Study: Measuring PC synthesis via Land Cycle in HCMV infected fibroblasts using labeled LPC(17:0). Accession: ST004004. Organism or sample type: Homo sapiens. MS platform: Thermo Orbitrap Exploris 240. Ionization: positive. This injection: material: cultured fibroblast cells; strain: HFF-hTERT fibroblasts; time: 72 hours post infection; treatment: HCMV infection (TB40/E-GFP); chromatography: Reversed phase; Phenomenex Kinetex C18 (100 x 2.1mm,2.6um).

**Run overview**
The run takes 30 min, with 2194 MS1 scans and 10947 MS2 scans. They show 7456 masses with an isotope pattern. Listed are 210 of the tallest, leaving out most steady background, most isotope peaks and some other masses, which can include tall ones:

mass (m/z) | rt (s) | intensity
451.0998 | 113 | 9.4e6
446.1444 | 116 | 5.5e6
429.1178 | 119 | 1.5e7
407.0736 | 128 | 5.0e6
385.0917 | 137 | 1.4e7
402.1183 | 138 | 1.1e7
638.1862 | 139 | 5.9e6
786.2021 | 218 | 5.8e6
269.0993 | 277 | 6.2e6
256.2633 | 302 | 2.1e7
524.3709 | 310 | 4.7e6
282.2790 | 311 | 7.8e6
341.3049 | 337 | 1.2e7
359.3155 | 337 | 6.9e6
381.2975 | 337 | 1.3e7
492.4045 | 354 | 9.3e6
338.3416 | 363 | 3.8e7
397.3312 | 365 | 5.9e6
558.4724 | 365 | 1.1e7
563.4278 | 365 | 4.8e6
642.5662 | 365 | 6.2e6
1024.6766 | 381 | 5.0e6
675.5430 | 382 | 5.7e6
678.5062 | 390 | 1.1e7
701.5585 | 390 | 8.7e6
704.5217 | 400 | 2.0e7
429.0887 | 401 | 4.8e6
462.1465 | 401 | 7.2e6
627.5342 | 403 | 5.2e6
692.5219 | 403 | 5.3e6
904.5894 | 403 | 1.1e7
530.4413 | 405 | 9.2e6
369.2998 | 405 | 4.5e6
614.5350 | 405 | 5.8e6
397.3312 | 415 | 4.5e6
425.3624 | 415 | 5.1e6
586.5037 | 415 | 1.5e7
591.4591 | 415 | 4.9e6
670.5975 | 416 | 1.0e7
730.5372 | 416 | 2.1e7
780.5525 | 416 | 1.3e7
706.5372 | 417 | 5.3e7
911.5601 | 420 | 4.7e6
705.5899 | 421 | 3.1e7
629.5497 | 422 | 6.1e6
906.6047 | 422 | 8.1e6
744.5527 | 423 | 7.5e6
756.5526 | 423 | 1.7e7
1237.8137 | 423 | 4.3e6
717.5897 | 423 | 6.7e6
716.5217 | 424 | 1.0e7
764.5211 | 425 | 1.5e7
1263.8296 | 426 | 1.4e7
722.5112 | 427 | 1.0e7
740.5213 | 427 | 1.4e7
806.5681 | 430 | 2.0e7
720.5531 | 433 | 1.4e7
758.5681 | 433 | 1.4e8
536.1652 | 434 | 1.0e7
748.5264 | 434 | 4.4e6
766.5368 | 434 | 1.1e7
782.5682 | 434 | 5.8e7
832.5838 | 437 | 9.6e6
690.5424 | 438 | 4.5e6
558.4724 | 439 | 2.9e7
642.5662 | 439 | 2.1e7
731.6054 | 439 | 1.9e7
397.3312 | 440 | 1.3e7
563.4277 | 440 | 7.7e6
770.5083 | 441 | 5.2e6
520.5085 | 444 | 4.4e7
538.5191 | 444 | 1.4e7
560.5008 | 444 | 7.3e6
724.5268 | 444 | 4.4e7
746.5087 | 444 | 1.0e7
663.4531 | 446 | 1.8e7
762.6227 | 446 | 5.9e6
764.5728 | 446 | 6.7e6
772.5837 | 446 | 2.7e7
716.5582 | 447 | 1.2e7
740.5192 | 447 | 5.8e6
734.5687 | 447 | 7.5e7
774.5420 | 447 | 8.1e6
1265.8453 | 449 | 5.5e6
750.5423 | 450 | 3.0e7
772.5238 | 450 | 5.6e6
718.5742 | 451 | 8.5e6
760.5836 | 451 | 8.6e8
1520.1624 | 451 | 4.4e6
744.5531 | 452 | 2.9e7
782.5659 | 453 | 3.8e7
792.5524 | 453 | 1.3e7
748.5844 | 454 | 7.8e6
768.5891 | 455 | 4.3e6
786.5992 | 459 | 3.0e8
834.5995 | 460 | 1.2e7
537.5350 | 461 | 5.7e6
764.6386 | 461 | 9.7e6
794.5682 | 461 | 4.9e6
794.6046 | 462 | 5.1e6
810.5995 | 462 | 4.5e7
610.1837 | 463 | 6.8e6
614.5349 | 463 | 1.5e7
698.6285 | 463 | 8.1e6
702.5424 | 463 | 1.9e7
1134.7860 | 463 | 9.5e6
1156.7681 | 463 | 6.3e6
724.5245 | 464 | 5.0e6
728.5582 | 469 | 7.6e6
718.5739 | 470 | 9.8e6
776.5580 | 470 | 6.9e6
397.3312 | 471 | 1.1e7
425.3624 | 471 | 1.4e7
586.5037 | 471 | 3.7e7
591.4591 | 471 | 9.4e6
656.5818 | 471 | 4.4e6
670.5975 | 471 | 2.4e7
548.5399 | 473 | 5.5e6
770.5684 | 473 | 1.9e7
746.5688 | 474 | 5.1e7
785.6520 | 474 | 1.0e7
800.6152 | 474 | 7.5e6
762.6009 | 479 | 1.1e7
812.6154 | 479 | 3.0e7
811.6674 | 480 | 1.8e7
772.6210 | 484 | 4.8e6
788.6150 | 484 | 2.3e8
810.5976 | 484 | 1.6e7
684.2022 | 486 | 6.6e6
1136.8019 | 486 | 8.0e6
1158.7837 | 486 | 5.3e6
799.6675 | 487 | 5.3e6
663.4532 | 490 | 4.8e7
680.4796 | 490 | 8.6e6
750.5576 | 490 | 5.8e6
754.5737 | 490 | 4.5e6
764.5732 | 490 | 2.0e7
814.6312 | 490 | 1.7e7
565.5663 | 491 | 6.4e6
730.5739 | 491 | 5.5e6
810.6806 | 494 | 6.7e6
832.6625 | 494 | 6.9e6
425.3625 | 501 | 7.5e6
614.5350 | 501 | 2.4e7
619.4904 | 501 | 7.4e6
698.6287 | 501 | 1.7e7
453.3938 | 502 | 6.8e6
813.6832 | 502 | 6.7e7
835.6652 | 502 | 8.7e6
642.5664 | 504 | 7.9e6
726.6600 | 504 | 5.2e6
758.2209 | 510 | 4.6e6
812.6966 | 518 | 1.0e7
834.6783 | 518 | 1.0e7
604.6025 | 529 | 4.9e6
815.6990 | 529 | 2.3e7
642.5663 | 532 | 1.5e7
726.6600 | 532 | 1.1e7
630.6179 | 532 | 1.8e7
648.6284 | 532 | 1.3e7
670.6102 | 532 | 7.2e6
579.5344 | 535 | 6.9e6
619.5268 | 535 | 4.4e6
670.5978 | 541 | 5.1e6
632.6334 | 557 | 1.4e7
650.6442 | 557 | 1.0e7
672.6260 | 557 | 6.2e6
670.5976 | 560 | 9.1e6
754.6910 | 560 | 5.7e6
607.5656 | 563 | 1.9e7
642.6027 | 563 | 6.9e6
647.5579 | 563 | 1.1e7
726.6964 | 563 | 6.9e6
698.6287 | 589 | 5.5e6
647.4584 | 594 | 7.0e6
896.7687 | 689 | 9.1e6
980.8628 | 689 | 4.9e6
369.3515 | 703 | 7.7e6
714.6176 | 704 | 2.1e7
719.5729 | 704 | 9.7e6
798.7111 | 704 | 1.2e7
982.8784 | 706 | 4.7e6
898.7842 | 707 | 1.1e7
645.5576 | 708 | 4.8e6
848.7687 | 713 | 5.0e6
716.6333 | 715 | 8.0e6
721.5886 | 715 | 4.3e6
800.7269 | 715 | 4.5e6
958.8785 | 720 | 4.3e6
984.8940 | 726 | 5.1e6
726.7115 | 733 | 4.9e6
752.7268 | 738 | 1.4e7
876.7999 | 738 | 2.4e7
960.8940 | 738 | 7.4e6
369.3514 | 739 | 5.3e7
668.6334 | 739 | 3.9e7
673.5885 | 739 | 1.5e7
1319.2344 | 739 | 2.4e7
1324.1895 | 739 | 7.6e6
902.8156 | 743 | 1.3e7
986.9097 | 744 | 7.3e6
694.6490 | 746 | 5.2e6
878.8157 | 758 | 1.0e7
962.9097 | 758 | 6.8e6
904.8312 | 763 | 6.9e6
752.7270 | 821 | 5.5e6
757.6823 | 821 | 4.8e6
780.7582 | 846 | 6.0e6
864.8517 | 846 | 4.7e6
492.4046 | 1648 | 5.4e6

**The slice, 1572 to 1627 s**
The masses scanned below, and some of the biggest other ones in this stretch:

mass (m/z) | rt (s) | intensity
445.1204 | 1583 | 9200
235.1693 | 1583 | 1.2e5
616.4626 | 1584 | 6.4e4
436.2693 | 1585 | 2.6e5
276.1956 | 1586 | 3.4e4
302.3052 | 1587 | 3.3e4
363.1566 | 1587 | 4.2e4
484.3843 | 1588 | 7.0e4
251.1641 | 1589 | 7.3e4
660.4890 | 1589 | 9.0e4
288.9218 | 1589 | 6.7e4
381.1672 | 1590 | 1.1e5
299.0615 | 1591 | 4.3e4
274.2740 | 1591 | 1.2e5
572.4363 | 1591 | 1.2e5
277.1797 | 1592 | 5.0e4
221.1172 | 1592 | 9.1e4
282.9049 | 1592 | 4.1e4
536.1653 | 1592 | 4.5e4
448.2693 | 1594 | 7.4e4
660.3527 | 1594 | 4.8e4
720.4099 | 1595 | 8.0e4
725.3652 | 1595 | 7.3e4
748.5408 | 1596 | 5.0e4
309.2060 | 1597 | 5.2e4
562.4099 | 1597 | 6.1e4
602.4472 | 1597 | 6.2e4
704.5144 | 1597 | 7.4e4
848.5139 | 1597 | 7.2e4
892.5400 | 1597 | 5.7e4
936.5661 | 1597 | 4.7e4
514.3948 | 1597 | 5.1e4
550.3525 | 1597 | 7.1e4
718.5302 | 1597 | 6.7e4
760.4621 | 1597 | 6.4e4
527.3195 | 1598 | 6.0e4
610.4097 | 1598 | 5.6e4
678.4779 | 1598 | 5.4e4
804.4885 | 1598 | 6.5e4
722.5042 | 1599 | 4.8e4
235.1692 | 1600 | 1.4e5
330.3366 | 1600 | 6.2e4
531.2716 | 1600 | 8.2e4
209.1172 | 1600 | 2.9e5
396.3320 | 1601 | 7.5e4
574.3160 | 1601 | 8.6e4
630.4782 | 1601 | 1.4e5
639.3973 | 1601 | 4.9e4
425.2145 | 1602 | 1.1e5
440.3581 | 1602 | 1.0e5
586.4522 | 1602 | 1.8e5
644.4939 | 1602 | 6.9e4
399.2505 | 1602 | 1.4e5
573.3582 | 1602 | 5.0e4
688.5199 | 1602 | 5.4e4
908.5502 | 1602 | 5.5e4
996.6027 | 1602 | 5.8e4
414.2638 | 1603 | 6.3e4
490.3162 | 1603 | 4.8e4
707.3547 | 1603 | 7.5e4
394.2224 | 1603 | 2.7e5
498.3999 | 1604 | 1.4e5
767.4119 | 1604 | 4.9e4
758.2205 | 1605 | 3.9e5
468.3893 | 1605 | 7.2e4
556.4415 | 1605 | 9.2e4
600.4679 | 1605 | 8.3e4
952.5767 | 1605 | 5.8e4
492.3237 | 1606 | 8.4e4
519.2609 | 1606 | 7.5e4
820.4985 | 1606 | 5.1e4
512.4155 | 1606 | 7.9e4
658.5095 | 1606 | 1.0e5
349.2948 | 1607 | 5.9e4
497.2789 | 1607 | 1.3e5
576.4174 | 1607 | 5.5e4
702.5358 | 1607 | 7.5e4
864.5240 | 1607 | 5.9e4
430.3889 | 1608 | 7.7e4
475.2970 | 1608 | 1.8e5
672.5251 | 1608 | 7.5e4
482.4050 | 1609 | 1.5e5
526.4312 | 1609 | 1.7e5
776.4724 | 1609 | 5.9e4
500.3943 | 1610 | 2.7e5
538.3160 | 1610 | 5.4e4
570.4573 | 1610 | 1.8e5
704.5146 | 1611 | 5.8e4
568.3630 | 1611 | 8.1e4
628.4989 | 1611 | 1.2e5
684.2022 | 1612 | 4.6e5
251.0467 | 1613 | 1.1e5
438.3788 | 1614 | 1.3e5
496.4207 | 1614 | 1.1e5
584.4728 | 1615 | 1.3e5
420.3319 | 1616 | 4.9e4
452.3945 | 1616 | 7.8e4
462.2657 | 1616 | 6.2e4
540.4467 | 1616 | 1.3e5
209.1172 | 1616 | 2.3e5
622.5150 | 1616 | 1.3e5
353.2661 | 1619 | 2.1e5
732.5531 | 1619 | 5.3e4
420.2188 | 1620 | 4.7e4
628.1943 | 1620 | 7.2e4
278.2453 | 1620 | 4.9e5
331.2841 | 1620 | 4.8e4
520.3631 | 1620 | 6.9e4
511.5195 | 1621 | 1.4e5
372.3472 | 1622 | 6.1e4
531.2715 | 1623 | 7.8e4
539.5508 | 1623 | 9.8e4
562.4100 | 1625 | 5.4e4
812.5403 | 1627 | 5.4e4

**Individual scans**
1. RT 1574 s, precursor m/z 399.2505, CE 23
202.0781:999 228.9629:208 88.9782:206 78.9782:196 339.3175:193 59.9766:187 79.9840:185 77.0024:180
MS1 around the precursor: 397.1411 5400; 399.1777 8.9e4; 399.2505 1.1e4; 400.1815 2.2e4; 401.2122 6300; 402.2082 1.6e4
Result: Ion formula probably C18H40O7P+. A better scan would help confirm this. The spectrum may be mixed.

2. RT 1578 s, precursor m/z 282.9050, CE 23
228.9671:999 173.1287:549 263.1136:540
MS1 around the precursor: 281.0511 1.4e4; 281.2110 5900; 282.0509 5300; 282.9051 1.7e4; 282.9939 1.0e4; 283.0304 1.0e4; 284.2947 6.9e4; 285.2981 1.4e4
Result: Ion formula probably C8H5KO3PS2+. A better scan would help confirm this. The spectrum may be mixed.

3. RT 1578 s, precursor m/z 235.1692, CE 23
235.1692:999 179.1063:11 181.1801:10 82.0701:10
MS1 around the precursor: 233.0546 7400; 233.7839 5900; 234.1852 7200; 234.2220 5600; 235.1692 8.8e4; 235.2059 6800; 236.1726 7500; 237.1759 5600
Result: Ion formula probably C15H23O2+.

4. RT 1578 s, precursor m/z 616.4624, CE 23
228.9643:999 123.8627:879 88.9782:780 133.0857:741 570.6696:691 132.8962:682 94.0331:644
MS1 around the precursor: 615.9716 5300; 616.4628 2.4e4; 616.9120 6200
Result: Ion formula probably C30H66NO11+. A better scan would help confirm this. Much of the strong signal is not assigned to this ion.

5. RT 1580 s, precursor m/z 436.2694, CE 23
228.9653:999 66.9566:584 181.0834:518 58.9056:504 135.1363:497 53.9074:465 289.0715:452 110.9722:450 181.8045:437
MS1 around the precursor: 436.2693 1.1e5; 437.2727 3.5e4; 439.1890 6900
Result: Ion formula probably C24H38NO6+. A better scan would help confirm this. Much of the strong signal is not assigned to this ion.

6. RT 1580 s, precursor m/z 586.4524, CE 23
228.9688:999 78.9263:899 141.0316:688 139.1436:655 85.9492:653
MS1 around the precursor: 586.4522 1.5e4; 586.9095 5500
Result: Ion formula probably C29H64NO10+. A better scan would help confirm this. Much of the strong signal is not assigned to this ion.

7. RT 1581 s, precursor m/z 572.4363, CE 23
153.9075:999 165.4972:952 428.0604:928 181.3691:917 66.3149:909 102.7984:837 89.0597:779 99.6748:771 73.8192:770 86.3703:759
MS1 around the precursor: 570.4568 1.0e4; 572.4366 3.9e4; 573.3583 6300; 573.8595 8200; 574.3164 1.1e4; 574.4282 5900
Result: Ion formula probably C28H62NO10+. A better scan would help confirm this. Much of the strong signal is not assigned to this ion.

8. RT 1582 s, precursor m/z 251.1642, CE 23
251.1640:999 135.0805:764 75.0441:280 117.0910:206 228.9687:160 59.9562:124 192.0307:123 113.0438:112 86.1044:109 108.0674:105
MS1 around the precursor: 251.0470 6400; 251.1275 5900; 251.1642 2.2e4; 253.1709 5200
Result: The ion is C15H23O3+. A better scan would help confirm this.
Peak assignments: 251.1640 C15H23O3+ (precursor); 135.0805 C9H11O+; 117.0910 C6H13O2+; 75.0441 C3H7O2+

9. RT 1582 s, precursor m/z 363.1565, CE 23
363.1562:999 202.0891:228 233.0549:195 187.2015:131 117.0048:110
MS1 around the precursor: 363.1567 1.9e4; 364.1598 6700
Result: Ion formula probably C21H24NaO4+. Another ion of the same compound would help confirm this.

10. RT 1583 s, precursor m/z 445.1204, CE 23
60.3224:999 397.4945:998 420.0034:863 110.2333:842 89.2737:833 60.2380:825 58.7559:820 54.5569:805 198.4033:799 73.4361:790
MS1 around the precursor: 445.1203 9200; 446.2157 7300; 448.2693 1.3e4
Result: Reads as siloxane background ion. A better scan would help confirm this.

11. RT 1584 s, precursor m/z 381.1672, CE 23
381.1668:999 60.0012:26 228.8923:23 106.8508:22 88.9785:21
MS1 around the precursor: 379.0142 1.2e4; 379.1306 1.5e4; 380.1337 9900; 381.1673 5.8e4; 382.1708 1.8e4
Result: Ion formula probably C21H26NaO5+. Another ion of the same compound would help confirm this.

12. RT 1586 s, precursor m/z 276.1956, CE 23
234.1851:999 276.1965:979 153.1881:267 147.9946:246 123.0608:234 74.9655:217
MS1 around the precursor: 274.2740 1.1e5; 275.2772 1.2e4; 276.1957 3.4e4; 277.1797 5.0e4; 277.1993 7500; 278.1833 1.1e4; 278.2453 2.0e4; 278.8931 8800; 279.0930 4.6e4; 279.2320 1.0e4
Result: The ion is C17H26NO2+.
Candidates for C17H25NO2 [M+H]+, with the chance of each: 8% [3-[1-(1-methylpyrrolidin-3-yl)butyl]phenyl] acetate, CCCC(c1cccc(OC(C)=O)c1)C1CCN(C)C1; 5% N-(4-acetylphenyl)nonanamide, CCCCCCCCC(=O)Nc1ccc(C(C)=O)cc1; 87% something else
Peak assignments: 276.1965 C17H26NO2+ (precursor); 234.1851 C15H24NO+

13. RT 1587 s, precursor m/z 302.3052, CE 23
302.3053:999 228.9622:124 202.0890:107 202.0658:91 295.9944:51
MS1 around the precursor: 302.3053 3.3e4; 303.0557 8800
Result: The ion is C18H40NO2+.

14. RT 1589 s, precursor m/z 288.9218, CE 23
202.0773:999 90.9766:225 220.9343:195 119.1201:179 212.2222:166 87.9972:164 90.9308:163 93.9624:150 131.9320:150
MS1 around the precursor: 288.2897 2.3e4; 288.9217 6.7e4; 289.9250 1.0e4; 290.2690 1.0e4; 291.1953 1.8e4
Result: Reads as inorganic or metal-containing ion. A better scan would help confirm this.

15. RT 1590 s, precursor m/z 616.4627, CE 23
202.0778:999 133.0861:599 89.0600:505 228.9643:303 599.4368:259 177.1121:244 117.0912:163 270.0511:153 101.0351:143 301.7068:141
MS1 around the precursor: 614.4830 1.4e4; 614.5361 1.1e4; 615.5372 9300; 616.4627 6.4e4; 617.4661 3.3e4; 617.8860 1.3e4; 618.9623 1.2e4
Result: The ion is C30H66NO11+.

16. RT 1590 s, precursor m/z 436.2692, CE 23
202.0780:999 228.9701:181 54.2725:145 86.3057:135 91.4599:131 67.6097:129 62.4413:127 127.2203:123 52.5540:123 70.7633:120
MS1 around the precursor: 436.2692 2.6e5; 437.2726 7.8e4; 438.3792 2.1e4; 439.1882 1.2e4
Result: Ion formula probably C24H38NO6+. Much of the strong signal is not assigned to this ion.

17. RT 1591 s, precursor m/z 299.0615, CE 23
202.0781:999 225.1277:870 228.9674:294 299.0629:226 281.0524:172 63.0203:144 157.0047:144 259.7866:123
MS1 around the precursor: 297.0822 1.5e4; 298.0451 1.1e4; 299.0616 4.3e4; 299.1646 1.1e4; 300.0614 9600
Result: Ion formula probably C20H12OP+. May be an in-source fragment.

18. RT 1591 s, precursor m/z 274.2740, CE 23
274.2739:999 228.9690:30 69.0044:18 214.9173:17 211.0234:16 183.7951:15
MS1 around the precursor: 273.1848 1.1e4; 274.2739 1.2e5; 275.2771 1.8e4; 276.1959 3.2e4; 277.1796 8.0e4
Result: Ion formula probably C16H36NO2+.

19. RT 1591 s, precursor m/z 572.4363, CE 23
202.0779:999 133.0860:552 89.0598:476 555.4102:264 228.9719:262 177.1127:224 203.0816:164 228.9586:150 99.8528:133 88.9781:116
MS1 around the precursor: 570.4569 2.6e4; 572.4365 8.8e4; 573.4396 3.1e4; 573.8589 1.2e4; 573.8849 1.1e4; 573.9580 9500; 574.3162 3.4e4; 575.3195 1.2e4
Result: The ion is C28H62NO10+.

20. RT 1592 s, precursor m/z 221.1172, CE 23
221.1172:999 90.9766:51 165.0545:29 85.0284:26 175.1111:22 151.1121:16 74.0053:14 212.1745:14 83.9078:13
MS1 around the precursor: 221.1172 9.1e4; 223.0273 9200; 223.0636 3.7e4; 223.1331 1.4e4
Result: Ion formula probably C13H17O3+.
Peak assignments: 221.1172 C13H17O3+ (precursor); 175.1111 C12H15O+; 165.0545 C9H9O3+; 151.1121 C10H15O+; 85.0284 C4H5O2+

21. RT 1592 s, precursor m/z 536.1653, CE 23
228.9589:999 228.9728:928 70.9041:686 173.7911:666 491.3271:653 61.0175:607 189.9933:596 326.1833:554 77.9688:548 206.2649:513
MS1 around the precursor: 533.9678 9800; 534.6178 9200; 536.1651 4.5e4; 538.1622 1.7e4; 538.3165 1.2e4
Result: Reads as siloxane background ion. A better scan would help confirm this.

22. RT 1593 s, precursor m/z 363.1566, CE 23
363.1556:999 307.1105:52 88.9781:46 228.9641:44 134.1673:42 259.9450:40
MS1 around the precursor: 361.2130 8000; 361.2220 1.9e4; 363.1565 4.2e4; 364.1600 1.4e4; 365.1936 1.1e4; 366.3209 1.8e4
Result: Ion formula probably C21H24NaO4+.

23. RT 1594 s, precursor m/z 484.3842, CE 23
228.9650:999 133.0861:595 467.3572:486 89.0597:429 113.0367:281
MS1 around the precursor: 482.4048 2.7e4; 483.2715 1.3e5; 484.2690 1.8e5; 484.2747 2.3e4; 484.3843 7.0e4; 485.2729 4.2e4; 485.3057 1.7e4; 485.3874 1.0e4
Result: Ion formula probably C24H54NO8+. The spectrum may be mixed.
Peak assignments: 467.3572 C24H51O8+; 133.0861 C6H13O3+; 89.0597 C4H9O2+

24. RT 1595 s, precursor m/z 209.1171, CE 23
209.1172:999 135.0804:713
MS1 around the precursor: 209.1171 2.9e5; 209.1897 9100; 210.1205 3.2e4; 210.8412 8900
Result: C12H17O3+; most likely C12H16O3 as [M+H]+. No structure assigned.
Peak assignments: 209.1172 C12H17O3+ (precursor); 135.0804 C9H11O+

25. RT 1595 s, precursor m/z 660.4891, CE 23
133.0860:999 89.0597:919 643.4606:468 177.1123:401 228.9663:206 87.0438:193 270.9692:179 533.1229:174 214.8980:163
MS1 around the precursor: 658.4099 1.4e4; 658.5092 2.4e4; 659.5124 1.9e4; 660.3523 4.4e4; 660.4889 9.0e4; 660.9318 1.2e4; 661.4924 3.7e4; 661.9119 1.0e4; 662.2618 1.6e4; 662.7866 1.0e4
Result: C32H70NO12+; most likely C32H66O12 as [M+NH4]+. No structure assigned. Likely class: Organooxygen compounds.
Candidates for C32H66O12 [M+NH4]+, with the chance of each: 44% CCCCCCCCCCOCCOCCOCCOCCOCCOCCOCCOCCOCCOCCOCCO; 56% something else
Peak assignments: 643.4606 C32H67O12+; 177.1123 C8H17O4+; 133.0860 C6H13O3+; 89.0597 C4H9O2+; 87.0438 C4H7O2+

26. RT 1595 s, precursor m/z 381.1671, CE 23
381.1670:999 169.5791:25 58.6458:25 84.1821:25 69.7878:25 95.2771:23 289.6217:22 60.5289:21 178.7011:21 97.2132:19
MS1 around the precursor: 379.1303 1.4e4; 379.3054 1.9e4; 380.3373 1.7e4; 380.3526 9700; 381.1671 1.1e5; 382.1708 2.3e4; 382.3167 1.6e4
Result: Ion formula probably C21H26NaO5+. Another ion of the same compound would help confirm this.

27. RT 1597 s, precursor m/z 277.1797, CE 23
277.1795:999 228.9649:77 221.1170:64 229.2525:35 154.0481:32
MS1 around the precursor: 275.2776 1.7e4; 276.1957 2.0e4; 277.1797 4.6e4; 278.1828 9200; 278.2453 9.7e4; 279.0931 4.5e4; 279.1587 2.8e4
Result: The ion is C17H25O3+. A better scan would help confirm this.

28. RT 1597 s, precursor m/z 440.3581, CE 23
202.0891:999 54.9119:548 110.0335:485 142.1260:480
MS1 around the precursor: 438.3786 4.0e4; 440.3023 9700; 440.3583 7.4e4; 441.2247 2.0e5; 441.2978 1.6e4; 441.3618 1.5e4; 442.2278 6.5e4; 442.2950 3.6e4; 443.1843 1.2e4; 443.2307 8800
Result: The ion is C22H50NO7+. A better scan would help confirm this. Much of the strong signal is not assigned to this ion.

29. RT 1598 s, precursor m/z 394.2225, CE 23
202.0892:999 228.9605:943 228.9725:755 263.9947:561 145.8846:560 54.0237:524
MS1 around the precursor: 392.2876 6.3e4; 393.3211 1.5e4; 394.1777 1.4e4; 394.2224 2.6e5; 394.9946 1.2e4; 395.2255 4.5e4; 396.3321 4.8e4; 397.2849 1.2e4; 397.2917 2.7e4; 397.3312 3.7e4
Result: Ion formula probably C21H32NO6+. Another ion of the same compound would help confirm this. Much of the strong signal is not assigned to this ion.

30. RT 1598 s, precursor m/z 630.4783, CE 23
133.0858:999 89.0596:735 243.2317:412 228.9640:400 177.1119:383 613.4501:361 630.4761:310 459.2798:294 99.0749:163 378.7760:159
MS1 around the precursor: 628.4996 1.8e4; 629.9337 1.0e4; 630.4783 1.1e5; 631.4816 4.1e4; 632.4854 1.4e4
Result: Ion formula probably C31H68NO11+.
Candidates for C31H64O11 [M+NH4]+, with the chance of each: 13% CCCCCCCCCCCOCCOCCOCCOCCOCCOCCOCCOCCOCCOCCO; 87% something else
Peak assignments: 630.4761 C31H68NO11+ (precursor); 613.4501 C31H65O11+; 459.2798 C20H43O11+; 243.2317 C15H31O2+; 177.1119 C8H17O4+; 133.0858 C6H13O3+; 89.0596 C4H9O2+

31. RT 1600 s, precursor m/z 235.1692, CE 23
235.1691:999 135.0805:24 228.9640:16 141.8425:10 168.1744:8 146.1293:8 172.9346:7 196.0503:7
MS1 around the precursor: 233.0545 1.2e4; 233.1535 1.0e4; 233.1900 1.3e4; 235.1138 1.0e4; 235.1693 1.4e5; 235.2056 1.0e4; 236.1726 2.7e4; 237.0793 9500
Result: Ion formula probably C15H23O2+.

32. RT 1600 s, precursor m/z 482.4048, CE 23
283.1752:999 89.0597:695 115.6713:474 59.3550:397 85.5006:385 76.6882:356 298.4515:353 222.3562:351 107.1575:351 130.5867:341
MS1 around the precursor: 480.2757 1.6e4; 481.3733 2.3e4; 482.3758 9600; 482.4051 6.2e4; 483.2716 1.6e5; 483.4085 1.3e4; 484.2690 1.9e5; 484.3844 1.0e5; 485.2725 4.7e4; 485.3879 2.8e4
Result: The ion is C25H56NO7+. A better scan would help confirm this. Much of the strong signal is not assigned to this ion.

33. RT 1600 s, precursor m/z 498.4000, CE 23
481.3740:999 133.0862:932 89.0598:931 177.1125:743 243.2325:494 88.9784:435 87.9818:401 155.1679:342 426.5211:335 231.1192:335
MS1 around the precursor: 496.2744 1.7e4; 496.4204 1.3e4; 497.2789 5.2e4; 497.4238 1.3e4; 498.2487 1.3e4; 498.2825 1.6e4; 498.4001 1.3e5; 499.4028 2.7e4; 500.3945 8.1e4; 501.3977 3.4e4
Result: C25H56NO8+; most likely C25H52O8 as [M+NH4]+. No structure assigned. Likely class: Organooxygen compounds. A better scan would help confirm this.
Candidates for C25H52O8 [M+NH4]+, with the chance of each: 42% CCCCCCCCCCCOCCOCCOCCOCCOCCOCCOCCO; 58% something else
Peak assignments: 481.3740 C25H53O8+; 243.2325 C15H31O2+; 177.1125 C8H17O4+; 133.0862 C6H13O3+; 89.0598 C4H9O2+

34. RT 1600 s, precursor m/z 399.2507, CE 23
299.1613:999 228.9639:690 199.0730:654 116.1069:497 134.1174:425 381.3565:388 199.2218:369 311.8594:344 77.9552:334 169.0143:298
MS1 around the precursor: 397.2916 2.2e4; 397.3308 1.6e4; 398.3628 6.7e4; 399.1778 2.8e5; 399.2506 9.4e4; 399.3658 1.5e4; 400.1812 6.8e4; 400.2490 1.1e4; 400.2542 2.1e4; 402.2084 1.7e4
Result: [M+H]+ of C18H39O7P; best candidate, uncertain: Tri(butoxyethyl)phosphate, CCCCOCCOP(=O)(OCCOCCCC)OCCOCCCC. The spectrum may be mixed.

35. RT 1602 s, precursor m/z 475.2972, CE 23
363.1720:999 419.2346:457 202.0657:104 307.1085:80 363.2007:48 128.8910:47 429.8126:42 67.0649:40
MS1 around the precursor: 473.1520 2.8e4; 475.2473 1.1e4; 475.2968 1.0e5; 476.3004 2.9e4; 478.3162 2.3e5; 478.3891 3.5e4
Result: [M+H]+ of C28H43O4P; best candidate, uncertain: bis(2,4-ditert-butylphenyl) hydrogen phosphate, CC(C)(C)c1ccc(OP(=O)(O)Oc2ccc(C(C)(C)C)cc2C(C)(C)C)c(C(C)(C)C)c1. Likely class: Organic phosphoric acids and derivatives.
Candidates for C28H43O4P [M+H]+, with the chance of each: 55% bis(2,4-ditert-butylphenyl) hydrogen phosphate, CC(C)(C)c1ccc(OP(=O)(O)Oc2ccc(C(C)(C)C)cc2C(C)(C)C)c(C(C)(C)C)c1; 45% something else
Peak assignments: 419.2346 C24H36O4P+; 363.1720 C20H28O4P+; 307.1085 C16H20O4P+

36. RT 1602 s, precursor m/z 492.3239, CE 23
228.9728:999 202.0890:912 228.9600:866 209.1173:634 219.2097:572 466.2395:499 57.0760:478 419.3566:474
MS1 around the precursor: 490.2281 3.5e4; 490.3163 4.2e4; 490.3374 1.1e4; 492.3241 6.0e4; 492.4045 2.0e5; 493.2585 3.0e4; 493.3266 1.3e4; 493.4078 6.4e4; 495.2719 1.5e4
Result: The ion is C28H47NO4P+. Another ion of the same compound would help confirm this. Much of the strong signal is not assigned to this ion. The spectrum may be mixed.

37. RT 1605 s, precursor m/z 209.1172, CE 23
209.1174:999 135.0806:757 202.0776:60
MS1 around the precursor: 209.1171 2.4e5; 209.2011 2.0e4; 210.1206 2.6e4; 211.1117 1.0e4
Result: C12H17O3+; most likely C12H16O3 as [M+H]+. No structure assigned.
Peak assignments: 209.1174 C12H17O3+ (precursor); 135.0806 C9H11O+

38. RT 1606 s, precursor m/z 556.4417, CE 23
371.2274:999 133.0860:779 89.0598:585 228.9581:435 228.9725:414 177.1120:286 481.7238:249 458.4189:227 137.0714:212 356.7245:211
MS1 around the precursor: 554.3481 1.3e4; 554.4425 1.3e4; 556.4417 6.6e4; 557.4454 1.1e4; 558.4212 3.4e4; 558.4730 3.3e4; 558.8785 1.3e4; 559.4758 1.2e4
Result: The ion is C28H62NO9+. Likely class: Organooxygen compounds.
Peak assignments: 458.4189 C27H56NO4+; 371.2274 C16H35O9+; 177.1120 C8H17O4+; 133.0860 C6H13O3+; 89.0598 C4H9O2+

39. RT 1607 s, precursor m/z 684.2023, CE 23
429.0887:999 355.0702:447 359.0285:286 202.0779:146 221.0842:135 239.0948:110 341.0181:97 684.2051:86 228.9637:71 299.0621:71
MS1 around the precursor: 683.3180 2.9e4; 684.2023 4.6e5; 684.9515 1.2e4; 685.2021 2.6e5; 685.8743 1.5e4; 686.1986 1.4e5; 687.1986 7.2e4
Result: Reads as siloxane background ion.

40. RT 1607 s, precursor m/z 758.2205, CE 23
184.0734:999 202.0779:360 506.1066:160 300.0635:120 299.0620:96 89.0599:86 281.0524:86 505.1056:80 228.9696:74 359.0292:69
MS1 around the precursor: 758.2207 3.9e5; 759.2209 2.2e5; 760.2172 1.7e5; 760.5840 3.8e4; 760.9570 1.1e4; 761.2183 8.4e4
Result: Reads as siloxane background ion. A better scan would help confirm this.

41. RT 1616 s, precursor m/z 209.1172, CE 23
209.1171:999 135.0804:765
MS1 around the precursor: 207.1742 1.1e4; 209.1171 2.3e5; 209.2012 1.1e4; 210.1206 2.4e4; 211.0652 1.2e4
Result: The ion is C12H17O3+.
Peak assignments: 209.1171 C12H17O3+ (precursor); 135.0804 C9H11O+

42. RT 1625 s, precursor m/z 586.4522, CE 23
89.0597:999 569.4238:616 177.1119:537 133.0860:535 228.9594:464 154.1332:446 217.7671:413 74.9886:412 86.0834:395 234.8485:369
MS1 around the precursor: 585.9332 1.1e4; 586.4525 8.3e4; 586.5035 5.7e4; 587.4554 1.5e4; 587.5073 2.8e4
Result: Ion formula probably C29H64NO10+.

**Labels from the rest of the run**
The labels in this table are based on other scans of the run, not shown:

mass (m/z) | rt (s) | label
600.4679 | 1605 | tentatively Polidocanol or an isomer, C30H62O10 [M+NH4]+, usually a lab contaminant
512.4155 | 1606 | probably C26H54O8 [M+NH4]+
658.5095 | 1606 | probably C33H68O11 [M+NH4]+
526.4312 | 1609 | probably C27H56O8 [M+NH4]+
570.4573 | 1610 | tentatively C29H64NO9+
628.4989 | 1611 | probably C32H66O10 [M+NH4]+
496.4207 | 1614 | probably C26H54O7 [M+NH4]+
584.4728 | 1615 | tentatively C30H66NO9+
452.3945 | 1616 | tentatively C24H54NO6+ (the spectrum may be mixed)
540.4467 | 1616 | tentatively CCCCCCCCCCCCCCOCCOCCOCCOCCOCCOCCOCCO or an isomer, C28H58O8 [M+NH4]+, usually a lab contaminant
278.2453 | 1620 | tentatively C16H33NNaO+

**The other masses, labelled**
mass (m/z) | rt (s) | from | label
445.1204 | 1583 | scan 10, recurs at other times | probably a siloxane background ion (perhaps background, or a peak's tail)
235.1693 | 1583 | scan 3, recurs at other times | tentatively C15H23O2+ (perhaps background, or a peak's tail)
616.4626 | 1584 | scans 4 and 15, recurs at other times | tentatively C30H66NO11+ (the spectrum may be mixed) (perhaps background, or a peak's tail)
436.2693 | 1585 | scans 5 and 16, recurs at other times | tentatively C24H38NO6+ (the spectrum may be mixed) (perhaps background, or a peak's tail)
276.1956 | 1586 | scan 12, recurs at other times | C17H26NO2+ (perhaps background, or a peak's tail)
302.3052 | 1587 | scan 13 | probably C18H40NO2+
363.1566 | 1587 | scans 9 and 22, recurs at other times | tentatively C21H24NaO4+ (perhaps background, or a peak's tail)
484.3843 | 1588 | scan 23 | tentatively C24H54NO8+ (the spectrum may be mixed)
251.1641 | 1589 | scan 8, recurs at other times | probably C15H23O3+ (perhaps background, or a peak's tail)
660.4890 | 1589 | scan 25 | probably C32H66O12 [M+NH4]+
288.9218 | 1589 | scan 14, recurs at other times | probably an inorganic or metal-containing ion (perhaps background, or a peak's tail)
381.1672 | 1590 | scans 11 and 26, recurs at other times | tentatively C21H26NaO5+ (perhaps background, or a peak's tail)
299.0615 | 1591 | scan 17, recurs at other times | tentatively C20H12OP+ (perhaps background, or a peak's tail)
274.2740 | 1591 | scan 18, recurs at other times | tentatively C16H36NO2+ (perhaps background, or a peak's tail)
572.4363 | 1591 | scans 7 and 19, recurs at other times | tentatively C28H62NO10+ (the spectrum may be mixed) (perhaps background, or a peak's tail)
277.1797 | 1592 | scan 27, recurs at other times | probably C17H25O3+ (perhaps background, or a peak's tail)
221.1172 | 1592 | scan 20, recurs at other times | tentatively C13H17O3+ (perhaps background, or a peak's tail)
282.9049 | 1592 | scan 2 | tentatively C8H5KO3PS2+ (the spectrum may be mixed)
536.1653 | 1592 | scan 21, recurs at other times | probably a siloxane background ion (perhaps background, or a peak's tail)
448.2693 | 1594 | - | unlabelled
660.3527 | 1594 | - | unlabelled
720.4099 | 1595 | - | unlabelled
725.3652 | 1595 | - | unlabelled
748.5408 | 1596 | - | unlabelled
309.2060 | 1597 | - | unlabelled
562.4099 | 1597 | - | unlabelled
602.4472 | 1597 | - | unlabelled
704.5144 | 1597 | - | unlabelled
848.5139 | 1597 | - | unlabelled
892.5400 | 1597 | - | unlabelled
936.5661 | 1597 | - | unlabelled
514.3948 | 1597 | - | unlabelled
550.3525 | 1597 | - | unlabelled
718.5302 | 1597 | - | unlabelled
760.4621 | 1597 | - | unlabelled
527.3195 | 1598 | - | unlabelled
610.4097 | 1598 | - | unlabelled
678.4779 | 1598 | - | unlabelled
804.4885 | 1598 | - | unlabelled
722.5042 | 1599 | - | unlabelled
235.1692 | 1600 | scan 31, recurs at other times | tentatively C15H23O2+ (perhaps background, or a peak's tail)
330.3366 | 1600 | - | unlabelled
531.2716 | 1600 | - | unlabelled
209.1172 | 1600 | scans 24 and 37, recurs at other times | probably C12H16O3 [M+H]+ (perhaps background, or a peak's tail)
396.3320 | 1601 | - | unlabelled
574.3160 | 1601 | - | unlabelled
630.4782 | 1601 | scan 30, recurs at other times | tentatively C31H68NO11+ (perhaps background, or a peak's tail)
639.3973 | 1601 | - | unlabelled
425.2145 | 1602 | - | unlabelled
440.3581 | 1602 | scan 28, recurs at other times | probably C22H50NO7+ (the spectrum may be mixed) (perhaps background, or a peak's tail)
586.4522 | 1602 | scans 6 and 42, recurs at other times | tentatively C29H64NO10+ (the spectrum may be mixed) (perhaps background, or a peak's tail)
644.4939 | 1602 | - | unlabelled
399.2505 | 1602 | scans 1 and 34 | tentatively Tri(butoxyethyl)phosphate, C18H39O7P [M+H]+ (the spectrum may be mixed), usually a lab contaminant
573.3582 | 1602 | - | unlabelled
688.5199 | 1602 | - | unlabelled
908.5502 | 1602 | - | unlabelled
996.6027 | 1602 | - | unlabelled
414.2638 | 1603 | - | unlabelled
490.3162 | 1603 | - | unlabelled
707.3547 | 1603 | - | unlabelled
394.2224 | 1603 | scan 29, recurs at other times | tentatively C21H32NO6+ (the spectrum may be mixed) (perhaps background, or a peak's tail)
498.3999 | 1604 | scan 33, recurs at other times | probably C25H52O8 [M+NH4]+ (perhaps background, or a peak's tail)
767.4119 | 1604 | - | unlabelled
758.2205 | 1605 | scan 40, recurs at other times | probably a siloxane background ion (perhaps background, or a peak's tail)
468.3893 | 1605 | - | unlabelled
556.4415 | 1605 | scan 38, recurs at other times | C28H62NO9+ (perhaps background, or a peak's tail)
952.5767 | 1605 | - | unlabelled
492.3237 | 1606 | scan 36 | probably C28H47NO4P+ (the spectrum may be mixed)
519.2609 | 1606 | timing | probably [M+2Na-H]+ of the molecule that gives 475.2970 (C28H43O4P), usually a lab contaminant
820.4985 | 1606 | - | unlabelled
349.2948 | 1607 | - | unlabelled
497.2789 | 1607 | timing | probably [M+Na]+ of the molecule that gives 475.2970 (C28H43O4P), usually a lab contaminant
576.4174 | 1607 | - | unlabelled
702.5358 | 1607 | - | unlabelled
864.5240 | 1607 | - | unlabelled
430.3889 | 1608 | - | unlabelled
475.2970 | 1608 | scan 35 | tentatively bis(2,4-ditert-butylphenyl) hydrogen phosphate, C28H43O4P [M+H]+, usually a lab contaminant
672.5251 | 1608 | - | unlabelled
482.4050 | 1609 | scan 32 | probably C25H56NO7+ (the spectrum may be mixed)
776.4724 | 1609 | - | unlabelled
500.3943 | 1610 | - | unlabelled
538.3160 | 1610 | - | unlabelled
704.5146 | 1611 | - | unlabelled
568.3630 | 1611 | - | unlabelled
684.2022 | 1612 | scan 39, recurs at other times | probably a siloxane background ion (perhaps background, or a peak's tail)
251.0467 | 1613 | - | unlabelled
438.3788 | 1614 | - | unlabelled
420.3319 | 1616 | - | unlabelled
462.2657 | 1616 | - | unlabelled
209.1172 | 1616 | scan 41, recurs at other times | C12H17O3+ (perhaps background, or a peak's tail)
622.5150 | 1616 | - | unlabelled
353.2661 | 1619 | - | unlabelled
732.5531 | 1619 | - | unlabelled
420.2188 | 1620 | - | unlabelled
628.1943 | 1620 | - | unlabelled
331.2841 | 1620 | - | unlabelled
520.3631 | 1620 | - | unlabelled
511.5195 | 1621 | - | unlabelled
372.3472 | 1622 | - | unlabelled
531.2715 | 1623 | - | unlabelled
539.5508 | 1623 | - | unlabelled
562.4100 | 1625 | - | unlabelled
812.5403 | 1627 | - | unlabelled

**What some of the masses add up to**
- At 1608 s, 3 masses probably come from one molecule, tentatively bis(2,4-ditert-butylphenyl) hydrogen phosphate (C28H43O4P), usually a lab contaminant: 475.2970 [M+H]+, 497.2789 [M+Na]+ and 519.2609 [M+2Na-H]+.